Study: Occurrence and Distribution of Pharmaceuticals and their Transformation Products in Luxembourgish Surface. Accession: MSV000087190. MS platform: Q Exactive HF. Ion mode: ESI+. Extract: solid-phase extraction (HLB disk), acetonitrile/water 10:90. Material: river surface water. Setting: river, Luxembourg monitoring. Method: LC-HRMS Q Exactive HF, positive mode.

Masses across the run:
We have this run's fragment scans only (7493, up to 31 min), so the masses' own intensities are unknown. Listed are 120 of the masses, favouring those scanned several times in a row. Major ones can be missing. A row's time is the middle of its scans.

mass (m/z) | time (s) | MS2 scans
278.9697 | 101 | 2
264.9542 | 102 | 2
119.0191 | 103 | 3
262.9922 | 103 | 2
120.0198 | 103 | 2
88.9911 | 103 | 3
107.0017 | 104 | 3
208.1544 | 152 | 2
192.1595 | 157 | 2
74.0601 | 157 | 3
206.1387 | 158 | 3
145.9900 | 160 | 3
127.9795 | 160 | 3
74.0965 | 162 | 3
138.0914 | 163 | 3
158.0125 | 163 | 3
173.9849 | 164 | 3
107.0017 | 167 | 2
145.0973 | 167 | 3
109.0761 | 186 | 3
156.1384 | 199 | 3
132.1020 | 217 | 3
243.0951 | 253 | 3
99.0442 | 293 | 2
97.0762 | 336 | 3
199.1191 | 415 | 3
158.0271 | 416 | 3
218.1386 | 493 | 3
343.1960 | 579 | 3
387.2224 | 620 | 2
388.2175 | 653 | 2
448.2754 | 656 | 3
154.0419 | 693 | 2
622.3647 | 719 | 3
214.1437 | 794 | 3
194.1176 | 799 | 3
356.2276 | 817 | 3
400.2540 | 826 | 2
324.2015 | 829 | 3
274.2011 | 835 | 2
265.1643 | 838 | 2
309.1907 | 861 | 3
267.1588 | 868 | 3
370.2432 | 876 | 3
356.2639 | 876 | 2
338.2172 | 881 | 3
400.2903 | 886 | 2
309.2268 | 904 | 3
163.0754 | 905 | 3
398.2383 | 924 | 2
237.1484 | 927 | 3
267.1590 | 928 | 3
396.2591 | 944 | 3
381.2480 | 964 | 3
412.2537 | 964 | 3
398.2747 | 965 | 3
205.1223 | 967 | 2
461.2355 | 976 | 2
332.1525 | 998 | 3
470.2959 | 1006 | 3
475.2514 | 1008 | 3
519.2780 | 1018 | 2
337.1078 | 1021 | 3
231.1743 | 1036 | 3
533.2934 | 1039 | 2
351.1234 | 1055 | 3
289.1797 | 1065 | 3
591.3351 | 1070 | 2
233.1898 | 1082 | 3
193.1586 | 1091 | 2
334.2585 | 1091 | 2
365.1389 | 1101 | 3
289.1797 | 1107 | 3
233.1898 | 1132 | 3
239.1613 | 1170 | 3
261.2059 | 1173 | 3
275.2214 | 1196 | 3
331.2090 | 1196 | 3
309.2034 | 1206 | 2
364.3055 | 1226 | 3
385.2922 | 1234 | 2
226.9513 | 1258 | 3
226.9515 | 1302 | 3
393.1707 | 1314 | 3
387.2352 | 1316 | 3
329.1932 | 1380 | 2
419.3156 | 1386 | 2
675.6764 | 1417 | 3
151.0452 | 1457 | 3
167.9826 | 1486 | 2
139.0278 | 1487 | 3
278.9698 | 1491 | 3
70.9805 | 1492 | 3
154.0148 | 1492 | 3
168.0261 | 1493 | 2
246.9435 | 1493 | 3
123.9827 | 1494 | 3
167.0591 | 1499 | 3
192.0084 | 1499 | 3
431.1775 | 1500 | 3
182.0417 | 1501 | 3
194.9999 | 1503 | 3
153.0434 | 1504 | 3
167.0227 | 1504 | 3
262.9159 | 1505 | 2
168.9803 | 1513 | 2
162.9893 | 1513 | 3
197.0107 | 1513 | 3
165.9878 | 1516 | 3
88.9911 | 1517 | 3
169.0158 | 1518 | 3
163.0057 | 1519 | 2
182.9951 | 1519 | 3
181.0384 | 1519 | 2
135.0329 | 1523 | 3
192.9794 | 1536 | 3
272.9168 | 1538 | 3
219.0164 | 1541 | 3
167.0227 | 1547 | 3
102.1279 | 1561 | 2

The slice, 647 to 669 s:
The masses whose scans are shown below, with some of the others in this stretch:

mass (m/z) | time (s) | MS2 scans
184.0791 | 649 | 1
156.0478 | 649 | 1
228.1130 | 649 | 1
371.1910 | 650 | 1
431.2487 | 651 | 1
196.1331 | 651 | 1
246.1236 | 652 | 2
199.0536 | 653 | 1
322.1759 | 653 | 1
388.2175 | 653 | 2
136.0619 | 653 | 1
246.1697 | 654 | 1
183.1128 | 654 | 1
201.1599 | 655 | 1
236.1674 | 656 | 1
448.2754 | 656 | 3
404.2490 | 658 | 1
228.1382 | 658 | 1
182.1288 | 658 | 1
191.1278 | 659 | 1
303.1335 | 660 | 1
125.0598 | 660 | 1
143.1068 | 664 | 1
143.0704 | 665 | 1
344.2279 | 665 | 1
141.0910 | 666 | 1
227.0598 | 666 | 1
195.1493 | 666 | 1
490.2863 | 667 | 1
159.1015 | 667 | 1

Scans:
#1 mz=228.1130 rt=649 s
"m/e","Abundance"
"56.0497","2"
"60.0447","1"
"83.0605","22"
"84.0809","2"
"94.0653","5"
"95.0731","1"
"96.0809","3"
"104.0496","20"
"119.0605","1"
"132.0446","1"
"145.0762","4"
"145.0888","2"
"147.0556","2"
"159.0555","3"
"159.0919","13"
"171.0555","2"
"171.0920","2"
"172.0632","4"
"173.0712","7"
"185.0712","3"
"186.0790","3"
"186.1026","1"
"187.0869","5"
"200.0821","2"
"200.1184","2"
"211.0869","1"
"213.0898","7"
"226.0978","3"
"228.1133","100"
Ion formula C13H14N3O+; adduct and structure open. (p = 1.00).
Peaks: 56.0497: C3H6N+; 60.0447: C2H6NO+; 83.0605: C4H7N2+; 84.0809: C5H10N+; 94.0653: C6H8N+; 96.0809: C6H10N+; 104.0496: C7H6N+; 119.0605: C7H7N2+; 132.0446: C8H6NO+ (loss of C5H8N2); 145.0762: C9H9N2+ (loss of C4H5NO); 147.0556: C8H7N2O+ (loss of C5H7N); 159.0555: C9H7N2O+ (loss of C4H7N); 159.0919: C10H11N2+ (loss of C3H3NO); 171.0555: C10H7N2O+ (loss of C3H7N); 171.0920: C11H11N2+ (loss of C2H3NO); 172.0632: C10H8N2O+•; 173.0712: C10H9N2O+ (loss of C3H5N); 185.0712: C11H9N2O+ (loss of C2H5N); 186.0790: C11H10N2O+•; 186.1026: C11H12N3+ (loss of C2H2O); 187.0869: C11H11N2O+ (loss of C2H3N); 200.0821: C11H10N3O+ (loss of C2H4); 200.1184: C12H14N3+ (loss of CO); 211.0869: C13H11N2O+ (loss of NH3); 213.0898: C12H11N3O+•; 228.1133: C13H14N3O+ precursor

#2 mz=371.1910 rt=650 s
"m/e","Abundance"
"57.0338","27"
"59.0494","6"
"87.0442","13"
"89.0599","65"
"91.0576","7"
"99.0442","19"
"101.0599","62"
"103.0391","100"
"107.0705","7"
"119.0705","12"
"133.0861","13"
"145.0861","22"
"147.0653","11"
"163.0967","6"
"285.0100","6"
C15H31O10+; most likely C15H30O10 as [M+H]+. No structure assigned. (p = 0.98).
Peaks: 57.0338: C3H5O+; 59.0494: C3H7O+; 87.0442: C4H7O2+; 89.0599: C4H9O2+; 99.0442: C5H7O2+; 101.0599: C5H9O2+; 103.0391: C4H7O3+; 107.0705: C4H11O3+; 119.0705: C5H11O3+; 133.0861: C6H13O3+; 145.0861: C7H13O3+; 147.0653: C6H11O4+; 163.0967: C7H15O4+

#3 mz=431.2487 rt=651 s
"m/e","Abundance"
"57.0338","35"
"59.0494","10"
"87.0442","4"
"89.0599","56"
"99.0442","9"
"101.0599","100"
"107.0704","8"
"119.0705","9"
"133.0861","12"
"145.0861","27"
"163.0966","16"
C18H39O11+; most likely C18H38O11 as [M+H]+. No structure assigned. (p = 0.97). Likely class: Organooxygen compounds.
Peaks: 57.0338: C3H5O+; 59.0494: C3H7O+; 87.0442: C4H7O2+; 89.0599: C4H9O2+; 99.0442: C5H7O2+; 101.0599: C5H9O2+; 107.0704: C4H11O3+; 119.0705: C5H11O3+; 133.0861: C6H13O3+; 145.0861: C7H13O3+; 163.0966: C7H15O4+

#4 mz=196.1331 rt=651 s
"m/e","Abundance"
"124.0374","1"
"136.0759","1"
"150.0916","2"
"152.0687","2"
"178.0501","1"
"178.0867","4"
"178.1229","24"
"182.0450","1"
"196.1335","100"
Ion formula C11H18NO2+; adduct and structure open. (p = 1.00).
Peaks: 136.0759: C8H10NO+ (loss of C3H8O); 150.0916: C9H12NO+ (loss of C2H6O); 178.1229: C11H16NO+ (loss of H2O); 196.1335: C11H18NO2+ precursor

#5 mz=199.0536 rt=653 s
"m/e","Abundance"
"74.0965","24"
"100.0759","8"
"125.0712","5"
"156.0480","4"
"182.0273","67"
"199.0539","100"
Neutral losses: NH3 to 182.0273. Small ions: 125.0712 C6H9N2O+, 100.0759 C5H10NO+. No confident formula. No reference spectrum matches.

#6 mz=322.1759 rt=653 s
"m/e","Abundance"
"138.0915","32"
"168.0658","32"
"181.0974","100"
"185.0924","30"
Level 4: C16H23N3O4 | [M+H]+.
Peaks: 138.0915: C8H12NO+; 168.0658: C8H10NO3+; 181.0974: C9H13N2O2+; 185.0924: C8H13N2O3+

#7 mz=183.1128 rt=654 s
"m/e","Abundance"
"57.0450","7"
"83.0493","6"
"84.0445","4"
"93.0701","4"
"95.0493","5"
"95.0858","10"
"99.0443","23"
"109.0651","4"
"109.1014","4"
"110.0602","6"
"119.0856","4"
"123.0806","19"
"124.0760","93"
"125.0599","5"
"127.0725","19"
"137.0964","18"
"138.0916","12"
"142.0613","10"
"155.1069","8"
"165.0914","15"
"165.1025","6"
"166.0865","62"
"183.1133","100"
C9H15N2O2+; most likely C9H14N2O2 as [M+H]+. No structure assigned. (p = 0.80).
Peaks: 57.0450: C2H5N2+; 83.0493: C5H7O+; 84.0445: C4H6NO+ (loss of C5H9NO); 93.0701: C7H9+ (loss of C2H6N2O2); 95.0493: C6H7O+ (loss of C3H8N2O); 95.0858: C7H11+ (loss of C2H4N2O2); 99.0443: C5H7O2+ (loss of C4H8N2); 109.0651: C7H9O+ (loss of C2H6N2O); 109.1014: C8H13+ (loss of CH2N2O2); 110.0602: C6H8NO+ (loss of C3H7NO); 123.0806: C8H11O+ (loss of CH4N2O); 124.0760: C7H10NO+ (loss of C2H5NO); 125.0599: C7H9O2+ (loss of C2H6N2); 138.0916: C8H12NO+ (loss of CH3NO); 165.1025: C9H13N2O+ (loss of H2O); 166.0865: C9H12NO2+ (loss of NH3); 183.1133: C9H15N2O2+ precursor

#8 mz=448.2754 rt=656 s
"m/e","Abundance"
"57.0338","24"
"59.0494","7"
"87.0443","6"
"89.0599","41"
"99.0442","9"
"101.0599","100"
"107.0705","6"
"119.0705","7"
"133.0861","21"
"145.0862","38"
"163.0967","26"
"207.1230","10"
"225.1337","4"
C18H42NO11+; most likely C18H38O11 as [M+NH4]+. No structure assigned. (p = 0.99).
Peaks: 57.0338: C3H5O+; 59.0494: C3H7O+; 87.0443: C4H7O2+; 89.0599: C4H9O2+; 99.0442: C5H7O2+; 101.0599: C5H9O2+; 107.0705: C4H11O3+; 119.0705: C5H11O3+; 133.0861: C6H13O3+; 145.0862: C7H13O3+; 163.0967: C7H15O4+; 207.1230: C9H19O5+; 225.1337: C9H21O6+

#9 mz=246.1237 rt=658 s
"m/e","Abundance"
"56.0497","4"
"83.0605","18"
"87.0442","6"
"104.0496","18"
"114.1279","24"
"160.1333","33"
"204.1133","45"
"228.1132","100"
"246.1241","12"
C13H15N3O2, seen as [M+H]+; assigned to 4-Acetamidoantipyrine, CC(=O)Nc1c(C)n(C)n(-c2ccccc2)c1=O. (p = 1.00). Likely class: Azoles.
Chance of each structure for C13H15N3O2 [M+H]+: 4-Acetamidoantipyrine, CC(=O)Nc1c(C)n(C)n(-c2ccccc2)c1=O 1.00; other 0.00
Peaks: 56.0497: C3H6N+; 83.0605: C4H7N2+; 87.0442: C4H7O2+; 104.0496: C7H6N+; 204.1133: C11H14N3O+ (loss of C2H2O); 228.1132: C13H14N3O+ (loss of H2O); 246.1241: C13H16N3O2+ precursor

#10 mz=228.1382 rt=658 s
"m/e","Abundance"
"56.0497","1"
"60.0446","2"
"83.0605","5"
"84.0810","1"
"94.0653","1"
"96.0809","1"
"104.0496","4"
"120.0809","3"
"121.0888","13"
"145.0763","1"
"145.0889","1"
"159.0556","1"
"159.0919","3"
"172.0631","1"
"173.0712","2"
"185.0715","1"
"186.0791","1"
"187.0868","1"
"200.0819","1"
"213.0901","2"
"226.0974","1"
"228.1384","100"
Ion formula C15H18NO+; adduct and structure open. (p = 0.98).
Peaks: 56.0497: C3H6N+; 60.0446: C2H6NO+; 84.0810: C5H10N+; 94.0653: C6H8N+; 96.0809: C6H10N+; 104.0496: C7H6N+; 120.0809: C8H10N+; 121.0888: C8H11N+•; 228.1384: C15H18NO+ precursor

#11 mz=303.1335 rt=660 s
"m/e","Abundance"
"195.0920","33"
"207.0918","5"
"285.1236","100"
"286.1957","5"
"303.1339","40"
Ion formula C16H19N2O4+; adduct and structure open. (p = 0.99).
Chance of each structure for C16H18N2O4 [M+H]+: Aspergillspin B, OCC(O)C(O)CC(O)c1nccc2c1[nH]c1ccccc12 0.39; other 0.61
Peaks: 195.0920: C13H11N2+; 207.0918: C14H11N2+; 285.1236: C16H17N2O3+ (loss of H2O); 303.1339: C16H19N2O4+ precursor

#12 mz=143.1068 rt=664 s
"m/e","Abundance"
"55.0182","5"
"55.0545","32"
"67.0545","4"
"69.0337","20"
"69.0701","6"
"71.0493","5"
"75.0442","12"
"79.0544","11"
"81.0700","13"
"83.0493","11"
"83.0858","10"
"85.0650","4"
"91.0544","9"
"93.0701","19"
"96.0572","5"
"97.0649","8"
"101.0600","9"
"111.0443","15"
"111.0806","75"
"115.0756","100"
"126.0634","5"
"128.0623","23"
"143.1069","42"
Ion formula C8H15O2+; adduct and structure open. (p = 1.00).
Peaks: 55.0182: C3H3O+ (loss of C5H12O); 55.0545: C4H7+ (loss of C4H8O2); 67.0545: C5H7+ (loss of C3H8O2); 69.0337: C4H5O+ (loss of C4H10O); 69.0701: C5H9+ (loss of C3H6O2); 71.0493: C4H7O+ (loss of C4H8O); 75.0442: C3H7O2+ (loss of C5H8); 79.0544: C6H7+; 81.0700: C6H9+ (loss of C2H6O2); 83.0493: C5H7O+ (loss of C3H8O); 83.0858: C6H11+ (loss of C2H4O2); 85.0650: C5H9O+ (loss of C3H6O); 91.0544: C7H7+; 93.0701: C7H9+; 97.0649: C6H9O+ (loss of C2H6O); 101.0600: C5H9O2+ (loss of C3H6); 111.0806: C7H11O+ (loss of CH4O); 115.0756: C6H11O2+ (loss of C2H4); 143.1069: C8H15O2+ precursor

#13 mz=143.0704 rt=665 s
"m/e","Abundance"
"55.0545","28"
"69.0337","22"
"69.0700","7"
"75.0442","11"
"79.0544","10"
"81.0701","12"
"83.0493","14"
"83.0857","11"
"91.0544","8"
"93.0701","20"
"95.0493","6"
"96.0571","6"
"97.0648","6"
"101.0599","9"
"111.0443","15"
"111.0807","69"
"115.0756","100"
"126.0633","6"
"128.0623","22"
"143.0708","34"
Ion formula C7H11O3+; adduct and structure open. (p = 1.00).
Peaks: 55.0545: C4H7+ (loss of C3H4O3); 69.0337: C4H5O+ (loss of C3H6O2); 69.0700: C5H9+ (loss of C2H2O3); 75.0442: C3H7O2+ (loss of C4H4O); 79.0544: C6H7+ (loss of CH2O2 + H2O); 81.0701: C6H9+ (loss of CH2O3); 83.0493: C5H7O+ (loss of C2H4O2); 95.0493: C6H7O+ (loss of CH4O2); 97.0648: C6H9O+ (loss of CH2O2); 101.0599: C5H9O2+ (loss of C2H2O); 111.0443: C6H7O2+ (loss of CH4O); 115.0756: C6H11O2+ (loss of CO); 143.0708: C7H11O3+ precursor

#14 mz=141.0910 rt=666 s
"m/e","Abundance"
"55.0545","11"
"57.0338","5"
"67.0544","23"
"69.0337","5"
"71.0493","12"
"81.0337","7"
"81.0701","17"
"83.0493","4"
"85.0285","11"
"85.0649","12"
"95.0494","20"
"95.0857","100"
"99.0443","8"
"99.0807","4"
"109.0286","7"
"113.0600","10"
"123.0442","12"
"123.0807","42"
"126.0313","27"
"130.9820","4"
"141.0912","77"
C8H13O2+; most likely C8H12O2 as [M+H]+. No structure assigned. (p = 0.77).
Peaks: 55.0545: C4H7+ (loss of C4H6O2); 57.0338: C3H5O+ (loss of C5H8O); 67.0544: C5H7+ (loss of C3H6O2); 69.0337: C4H5O+ (loss of C4H8O); 71.0493: C4H7O+ (loss of C4H6O); 81.0337: C5H5O+ (loss of C3H8O); 81.0701: C6H9+ (loss of C2H4O2); 83.0493: C5H7O+ (loss of C3H6O); 85.0285: C4H5O2+ (loss of C4H8); 85.0649: C5H9O+ (loss of C3H4O); 95.0494: C6H7O+ (loss of C2H6O); 95.0857: C7H11+ (loss of CH2O2); 99.0443: C5H7O2+ (loss of C3H6); 99.0807: C6H11O+ (loss of C2H2O); 113.0600: C6H9O2+ (loss of C2H4); 123.0807: C8H11O+ (loss of H2O); 141.0912: C8H13O2+ precursor

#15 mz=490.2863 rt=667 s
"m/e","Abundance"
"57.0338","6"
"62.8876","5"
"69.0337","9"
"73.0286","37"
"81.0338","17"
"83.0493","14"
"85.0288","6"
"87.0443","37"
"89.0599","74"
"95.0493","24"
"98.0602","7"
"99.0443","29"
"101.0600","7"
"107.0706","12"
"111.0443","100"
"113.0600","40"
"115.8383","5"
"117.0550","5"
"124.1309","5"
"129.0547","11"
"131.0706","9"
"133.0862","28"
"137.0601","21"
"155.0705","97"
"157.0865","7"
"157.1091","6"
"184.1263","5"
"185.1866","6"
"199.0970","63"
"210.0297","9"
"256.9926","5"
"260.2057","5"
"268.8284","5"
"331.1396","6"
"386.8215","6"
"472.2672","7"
C20H44NO12+; most likely C20H40O12 as [M+NH4]+. No structure assigned. (p = 0.91). Likely class: Organooxygen compounds.
Peaks: 57.0338: C3H5O+; 69.0337: C4H5O+; 73.0286: C3H5O2+; 81.0338: C5H5O+; 83.0493: C5H7O+; 85.0288: C4H5O2+; 87.0443: C4H7O2+; 89.0599: C4H9O2+; 95.0493: C6H7O+; 99.0443: C5H7O2+; 101.0600: C5H9O2+; 107.0706: C4H11O3+; 111.0443: C6H7O2+; 113.0600: C6H9O2+; 117.0550: C5H9O3+; 129.0547: C6H9O3+; 131.0706: C6H11O3+; 133.0862: C6H13O3+; 137.0601: C8H9O2+; 155.0705: C8H11O3+; 157.0865: C8H13O3+; 199.0970: C10H15O4+

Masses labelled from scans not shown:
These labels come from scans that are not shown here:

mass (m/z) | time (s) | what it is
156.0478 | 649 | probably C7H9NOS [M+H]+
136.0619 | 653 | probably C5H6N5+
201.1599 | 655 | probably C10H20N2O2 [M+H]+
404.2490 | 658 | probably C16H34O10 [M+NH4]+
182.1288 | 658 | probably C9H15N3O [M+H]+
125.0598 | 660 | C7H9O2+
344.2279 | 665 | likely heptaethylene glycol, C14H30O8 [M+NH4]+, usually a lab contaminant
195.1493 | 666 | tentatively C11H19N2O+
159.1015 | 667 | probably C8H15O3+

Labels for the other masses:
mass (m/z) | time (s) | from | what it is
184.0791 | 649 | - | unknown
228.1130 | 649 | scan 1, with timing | probably [M+H-H2O]+ of the molecule that gives 246.1236 (4-Acetamidoantipyrine)
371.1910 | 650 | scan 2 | probably C15H30O10 [M+H]+
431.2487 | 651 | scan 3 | probably C18H38O11 [M+H]+
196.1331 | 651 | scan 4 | C11H18NO2+
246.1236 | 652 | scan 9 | 4-Acetamidoantipyrine, C13H15N3O2 [M+H]+
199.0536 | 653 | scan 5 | unknown
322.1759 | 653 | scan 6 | probably C16H23N3O4 [M+H]+
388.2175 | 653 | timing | probably [M+NH4]+ of the molecule that gives 371.1910 (C15H30O10)
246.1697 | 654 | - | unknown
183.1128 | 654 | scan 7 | probably C9H14N2O2 [M+H]+
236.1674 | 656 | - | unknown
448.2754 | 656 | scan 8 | probably C18H38O11 [M+NH4]+
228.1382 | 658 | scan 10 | C15H18NO+
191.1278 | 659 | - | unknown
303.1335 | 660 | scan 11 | C16H19N2O4+
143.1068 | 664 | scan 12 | C8H15O2+
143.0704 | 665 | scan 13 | C7H11O3+
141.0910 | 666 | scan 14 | probably C8H12O2 [M+H]+
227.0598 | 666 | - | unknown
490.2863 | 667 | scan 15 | probably C20H40O12 [M+NH4]+

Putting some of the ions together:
- At 650 s, 2 masses probably come from one molecule, C15H30O10: 371.1910 [M+H]+ and 388.2175 [M+NH4]+.
- At 652 s, 2 masses probably come from one molecule, 4-Acetamidoantipyrine (C13H15N3O2): 246.1236 [M+H]+ and 228.1130 [M+H-H2O]+.